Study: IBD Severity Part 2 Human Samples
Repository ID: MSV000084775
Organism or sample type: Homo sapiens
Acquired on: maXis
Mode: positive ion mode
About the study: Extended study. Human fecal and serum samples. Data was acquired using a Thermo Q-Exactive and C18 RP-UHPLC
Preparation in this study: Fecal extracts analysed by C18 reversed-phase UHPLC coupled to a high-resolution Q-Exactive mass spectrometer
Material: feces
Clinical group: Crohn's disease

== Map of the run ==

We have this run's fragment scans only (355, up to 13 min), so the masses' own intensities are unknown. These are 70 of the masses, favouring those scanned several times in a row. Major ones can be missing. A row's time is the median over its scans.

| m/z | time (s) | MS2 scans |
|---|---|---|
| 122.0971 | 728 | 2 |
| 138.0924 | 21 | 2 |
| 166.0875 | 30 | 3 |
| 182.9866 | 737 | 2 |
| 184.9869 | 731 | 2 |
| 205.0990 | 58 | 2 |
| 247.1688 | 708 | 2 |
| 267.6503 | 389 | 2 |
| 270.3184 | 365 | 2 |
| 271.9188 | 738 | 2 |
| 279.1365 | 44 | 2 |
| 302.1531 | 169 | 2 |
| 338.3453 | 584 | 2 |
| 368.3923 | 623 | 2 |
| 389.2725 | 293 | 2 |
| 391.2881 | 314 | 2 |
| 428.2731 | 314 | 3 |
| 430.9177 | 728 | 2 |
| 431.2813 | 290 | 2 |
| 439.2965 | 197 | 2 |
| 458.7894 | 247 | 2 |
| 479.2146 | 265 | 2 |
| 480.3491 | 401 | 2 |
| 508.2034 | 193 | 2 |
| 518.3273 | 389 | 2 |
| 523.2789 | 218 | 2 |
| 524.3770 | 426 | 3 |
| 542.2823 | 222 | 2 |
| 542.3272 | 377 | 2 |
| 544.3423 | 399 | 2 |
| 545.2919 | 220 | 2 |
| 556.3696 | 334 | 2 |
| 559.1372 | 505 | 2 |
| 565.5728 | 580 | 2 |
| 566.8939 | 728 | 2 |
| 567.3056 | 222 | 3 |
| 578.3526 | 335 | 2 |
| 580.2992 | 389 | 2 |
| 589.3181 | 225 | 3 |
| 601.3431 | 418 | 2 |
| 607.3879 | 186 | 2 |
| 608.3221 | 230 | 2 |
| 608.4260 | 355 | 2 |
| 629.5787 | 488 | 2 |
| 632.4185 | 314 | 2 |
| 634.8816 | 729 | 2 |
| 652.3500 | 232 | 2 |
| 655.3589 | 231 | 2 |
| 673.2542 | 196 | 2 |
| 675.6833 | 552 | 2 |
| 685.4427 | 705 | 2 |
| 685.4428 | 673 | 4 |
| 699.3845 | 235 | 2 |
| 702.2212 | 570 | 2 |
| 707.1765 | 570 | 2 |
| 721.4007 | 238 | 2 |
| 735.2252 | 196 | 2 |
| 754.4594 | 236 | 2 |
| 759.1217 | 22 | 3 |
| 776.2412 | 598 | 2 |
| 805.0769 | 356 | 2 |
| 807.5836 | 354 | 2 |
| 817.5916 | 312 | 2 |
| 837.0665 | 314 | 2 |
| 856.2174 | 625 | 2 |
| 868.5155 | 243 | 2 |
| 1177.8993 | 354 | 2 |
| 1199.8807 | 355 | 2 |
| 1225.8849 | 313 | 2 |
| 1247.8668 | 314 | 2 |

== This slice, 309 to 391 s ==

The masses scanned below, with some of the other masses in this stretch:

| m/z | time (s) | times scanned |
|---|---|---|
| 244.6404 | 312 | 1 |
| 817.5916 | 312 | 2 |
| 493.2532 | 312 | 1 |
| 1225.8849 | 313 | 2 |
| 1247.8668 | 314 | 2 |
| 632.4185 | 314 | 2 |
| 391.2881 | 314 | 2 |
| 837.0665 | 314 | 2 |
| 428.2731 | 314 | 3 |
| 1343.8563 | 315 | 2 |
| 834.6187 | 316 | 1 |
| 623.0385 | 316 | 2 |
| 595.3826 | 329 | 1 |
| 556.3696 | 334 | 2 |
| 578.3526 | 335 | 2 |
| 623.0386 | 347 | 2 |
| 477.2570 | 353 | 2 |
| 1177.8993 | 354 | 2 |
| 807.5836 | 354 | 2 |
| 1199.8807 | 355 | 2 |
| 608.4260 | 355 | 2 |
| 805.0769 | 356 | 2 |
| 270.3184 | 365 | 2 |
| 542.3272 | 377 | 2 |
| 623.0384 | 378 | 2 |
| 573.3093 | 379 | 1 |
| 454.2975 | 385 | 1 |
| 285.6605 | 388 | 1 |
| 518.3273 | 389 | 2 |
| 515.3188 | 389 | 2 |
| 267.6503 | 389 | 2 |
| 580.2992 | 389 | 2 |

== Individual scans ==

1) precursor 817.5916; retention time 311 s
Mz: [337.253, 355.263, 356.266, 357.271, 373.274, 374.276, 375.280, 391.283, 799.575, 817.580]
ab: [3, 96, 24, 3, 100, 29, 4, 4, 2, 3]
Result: Ion formula C48H81O10+; adduct and structure open.

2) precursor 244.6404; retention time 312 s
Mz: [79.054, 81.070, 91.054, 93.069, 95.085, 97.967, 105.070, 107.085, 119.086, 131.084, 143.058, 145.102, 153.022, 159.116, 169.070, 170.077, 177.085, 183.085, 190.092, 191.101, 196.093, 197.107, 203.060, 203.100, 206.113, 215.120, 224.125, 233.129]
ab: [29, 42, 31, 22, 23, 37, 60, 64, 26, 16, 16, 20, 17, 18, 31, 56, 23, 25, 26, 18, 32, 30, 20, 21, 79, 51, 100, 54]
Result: Not annotated.

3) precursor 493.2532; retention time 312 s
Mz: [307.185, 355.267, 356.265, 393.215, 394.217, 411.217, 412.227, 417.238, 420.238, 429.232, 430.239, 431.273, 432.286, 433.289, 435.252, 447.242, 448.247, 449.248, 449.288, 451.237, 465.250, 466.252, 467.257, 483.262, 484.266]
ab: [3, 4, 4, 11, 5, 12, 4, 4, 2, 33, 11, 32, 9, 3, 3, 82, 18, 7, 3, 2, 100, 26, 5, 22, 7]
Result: Neutral losses: CH2O2 to 447.242, CH2O2 + H2O to 429.232.

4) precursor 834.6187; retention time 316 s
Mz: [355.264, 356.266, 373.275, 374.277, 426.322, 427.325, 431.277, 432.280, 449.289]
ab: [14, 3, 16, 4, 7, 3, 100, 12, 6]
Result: Ion formula probably C48H84NO10+. Confidence 0.61.
Annotated peaks:
  373.275: C27H35N+•
  431.277: C26H39O5+
  449.289: C26H41O6+

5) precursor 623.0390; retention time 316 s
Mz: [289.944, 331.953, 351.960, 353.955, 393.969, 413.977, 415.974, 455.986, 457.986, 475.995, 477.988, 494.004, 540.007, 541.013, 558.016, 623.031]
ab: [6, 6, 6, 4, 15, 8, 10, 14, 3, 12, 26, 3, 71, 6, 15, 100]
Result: Reads as inorganic or metal-containing ion. A better scan would help confirm this. Confidence 0.78.

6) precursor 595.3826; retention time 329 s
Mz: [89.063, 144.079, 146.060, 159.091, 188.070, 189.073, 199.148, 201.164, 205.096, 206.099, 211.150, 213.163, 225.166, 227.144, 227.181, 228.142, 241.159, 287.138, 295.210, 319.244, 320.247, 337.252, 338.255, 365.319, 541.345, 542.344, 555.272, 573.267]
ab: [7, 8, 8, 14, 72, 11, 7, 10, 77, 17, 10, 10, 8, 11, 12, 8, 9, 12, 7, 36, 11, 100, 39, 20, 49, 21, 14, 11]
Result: [M+H]+ of C35H50N2O6; best candidate, uncertain: Trp-CA, CC(CCC(=O)NC(Cc1c[nH]c2ccccc12)C(=O)O)C1CCC2C3C(O)CC4CC(O)CCC4(C)C3CC(O)C12C. Confidence 0.67.
Annotated peaks:
  146.060: C9H8NO+
  159.091: C10H11N2+
  188.070: C11H10NO2+
  199.148: C15H19+
  205.096: C11H13N2O2+
  213.163: C16H21+
  287.138: C16H19N2O3+
  295.210: C14H31O6+
  337.252: C24H33O+
  365.319: C27H41+
  542.344: C32H48NO6+ (C3H3N lost)
Structure candidates for C35H50N2O6 [M+H]+, most likely first:
  Trp-CA, CC(CCC(=O)NC(Cc1c[nH]c2ccccc12)C(=O)O)C1CCC2C3C(O)CC4CC(O)CCC4(C)C3CC(O)C12C, p=0.67
  none of these, p=0.33

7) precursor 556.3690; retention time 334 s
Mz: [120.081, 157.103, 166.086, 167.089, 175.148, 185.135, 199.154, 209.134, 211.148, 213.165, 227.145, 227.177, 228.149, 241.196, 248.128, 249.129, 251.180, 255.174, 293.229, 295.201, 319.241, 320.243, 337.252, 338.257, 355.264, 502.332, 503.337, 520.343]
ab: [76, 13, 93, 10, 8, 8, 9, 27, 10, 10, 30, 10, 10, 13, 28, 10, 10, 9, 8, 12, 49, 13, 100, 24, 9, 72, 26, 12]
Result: [M+H]+ of C33H49NO6, probably Phe-CA, CC(CCC(=O)NC(Cc1ccccc1)C(=O)O)C1CCC2C3C(O)CC4CC(O)CCC4(C)C3CC(O)C12C. Confidence 0.78.
Annotated peaks:
  120.081: C8H10N+ phenylalanine immonium
  166.086: C9H12NO2+
  175.148: C13H19+
  211.148: C16H19+
  248.128: C14H18NO3+
  255.174: C18H23O+
  319.241: C24H31+
  337.252: C24H33O+
Structure candidates for C33H49NO6 [M+H]+, most likely first:
  Phe-CA, CC(CCC(=O)NC(Cc1ccccc1)C(=O)O)C1CCC2C3C(O)CC4CC(O)CCC4(C)C3CC(O)C12C, p=0.78
  none of these, p=0.22

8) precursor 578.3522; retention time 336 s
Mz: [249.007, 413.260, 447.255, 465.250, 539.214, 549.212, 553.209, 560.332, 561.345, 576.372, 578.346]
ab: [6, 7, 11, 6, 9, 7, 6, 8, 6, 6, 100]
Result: Elutes with scan 7, and the two masses fit one molecule, C33H49NO6, as [M+H]+ there and [M+Na]+ here. So this ion is probably C33H49NNaO6+.

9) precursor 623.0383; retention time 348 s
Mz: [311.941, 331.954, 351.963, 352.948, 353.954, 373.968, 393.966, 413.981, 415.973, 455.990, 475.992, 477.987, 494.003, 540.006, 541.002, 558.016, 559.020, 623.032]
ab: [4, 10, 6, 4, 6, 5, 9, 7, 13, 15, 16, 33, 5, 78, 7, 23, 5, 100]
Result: Reads as inorganic or metal-containing ion. A better scan would help confirm this. Confidence 0.78.

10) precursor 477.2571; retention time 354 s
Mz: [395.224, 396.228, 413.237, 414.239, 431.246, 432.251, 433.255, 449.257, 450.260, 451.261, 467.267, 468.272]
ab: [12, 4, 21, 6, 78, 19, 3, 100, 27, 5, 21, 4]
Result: Neutral losses: CO to 449.257, CH2O2 to 431.246.

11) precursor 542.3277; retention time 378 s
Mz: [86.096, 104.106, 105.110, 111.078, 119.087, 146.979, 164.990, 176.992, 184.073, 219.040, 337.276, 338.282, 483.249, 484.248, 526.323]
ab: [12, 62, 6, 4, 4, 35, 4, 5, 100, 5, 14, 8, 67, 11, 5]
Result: Ion formula probably C26H50NNaO7P+. Confidence 0.87.
Annotated peaks:
  86.096: C5H12N+
  104.106: C5H14NO+
  176.992: C3H7NaO5P+
  337.276: C24H35N+•
  338.282: C24H36N+

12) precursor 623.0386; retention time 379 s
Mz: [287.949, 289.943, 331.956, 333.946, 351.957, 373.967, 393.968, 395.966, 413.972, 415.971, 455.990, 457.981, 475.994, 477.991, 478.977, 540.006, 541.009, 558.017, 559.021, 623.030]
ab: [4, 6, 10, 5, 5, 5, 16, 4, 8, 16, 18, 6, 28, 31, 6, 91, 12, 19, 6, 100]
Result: Reads as inorganic or metal-containing ion. A better scan would help confirm this. Confidence 0.78.

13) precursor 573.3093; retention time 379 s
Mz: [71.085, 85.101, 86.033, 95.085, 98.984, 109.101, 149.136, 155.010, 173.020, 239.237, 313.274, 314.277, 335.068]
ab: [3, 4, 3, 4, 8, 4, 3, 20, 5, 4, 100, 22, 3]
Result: Likely the lipid LPI 16:0 (C25H49O12P, [M+H]+). Confidence 0.89.
Annotated peaks:
  85.101: C6H13+
  98.984: H4O4P+
  109.101: C8H13+
  155.010: C3H8O5P+
  173.020: C3H10O6P+
  313.274: C19H37O3+

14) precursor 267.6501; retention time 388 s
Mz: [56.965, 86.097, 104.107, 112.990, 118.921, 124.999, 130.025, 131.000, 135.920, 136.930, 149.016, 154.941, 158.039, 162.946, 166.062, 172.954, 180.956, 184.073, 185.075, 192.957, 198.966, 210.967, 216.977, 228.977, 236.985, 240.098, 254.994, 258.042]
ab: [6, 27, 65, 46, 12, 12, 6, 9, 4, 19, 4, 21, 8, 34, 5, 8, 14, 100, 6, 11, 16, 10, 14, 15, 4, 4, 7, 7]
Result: Unassigned.

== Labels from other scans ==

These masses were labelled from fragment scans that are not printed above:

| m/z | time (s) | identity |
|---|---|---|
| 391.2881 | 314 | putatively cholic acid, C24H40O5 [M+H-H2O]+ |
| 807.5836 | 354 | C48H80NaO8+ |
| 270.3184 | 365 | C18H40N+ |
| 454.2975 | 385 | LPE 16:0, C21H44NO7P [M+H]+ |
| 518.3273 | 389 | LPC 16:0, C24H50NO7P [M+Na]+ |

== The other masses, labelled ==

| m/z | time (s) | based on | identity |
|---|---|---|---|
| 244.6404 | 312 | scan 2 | no label |
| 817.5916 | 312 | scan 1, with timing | probably [2M+H]+ of the molecule that gives 391.2881 (putatively cholic acid) |
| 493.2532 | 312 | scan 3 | no label |
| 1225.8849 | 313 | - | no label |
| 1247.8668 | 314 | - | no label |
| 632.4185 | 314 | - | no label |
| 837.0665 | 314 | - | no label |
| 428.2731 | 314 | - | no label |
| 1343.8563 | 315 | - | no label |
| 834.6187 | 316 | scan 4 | tentatively C48H84NO10+ |
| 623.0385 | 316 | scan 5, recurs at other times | probably an inorganic or metal-containing ion (perhaps background, or a peak's tail) |
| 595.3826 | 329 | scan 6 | tentatively Trp-CA, C35H50N2O6 [M+H]+ |
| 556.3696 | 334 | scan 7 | likely Phe-CA, C33H49NO6 [M+H]+ |
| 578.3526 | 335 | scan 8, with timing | probably [M+Na]+ of the molecule that gives 556.3696 (likely Phe-CA) |
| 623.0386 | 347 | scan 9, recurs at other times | probably an inorganic or metal-containing ion (perhaps background, or a peak's tail) |
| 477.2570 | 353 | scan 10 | no label |
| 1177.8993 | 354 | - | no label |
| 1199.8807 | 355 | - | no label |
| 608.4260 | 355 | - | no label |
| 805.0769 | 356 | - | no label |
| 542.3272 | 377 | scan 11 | tentatively C26H50NNaO7P+ |
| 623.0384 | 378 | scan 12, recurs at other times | probably an inorganic or metal-containing ion (perhaps background, or a peak's tail) |
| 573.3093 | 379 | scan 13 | likely LPI 16:0, C25H49O12P [M+H]+ |
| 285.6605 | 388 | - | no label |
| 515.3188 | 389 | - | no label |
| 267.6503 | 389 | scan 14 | no label |
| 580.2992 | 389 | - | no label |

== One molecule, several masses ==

- At 314 s, 2 masses probably come from one molecule, putatively cholic acid (C24H40O5): 391.2881 [M+H-H2O]+ and 817.5916 [2M+H]+.
- At 334 s, 2 masses probably come from one molecule, likely Phe-CA (C33H49NO6): 556.3696 [M+H]+ and 578.3526 [M+Na]+.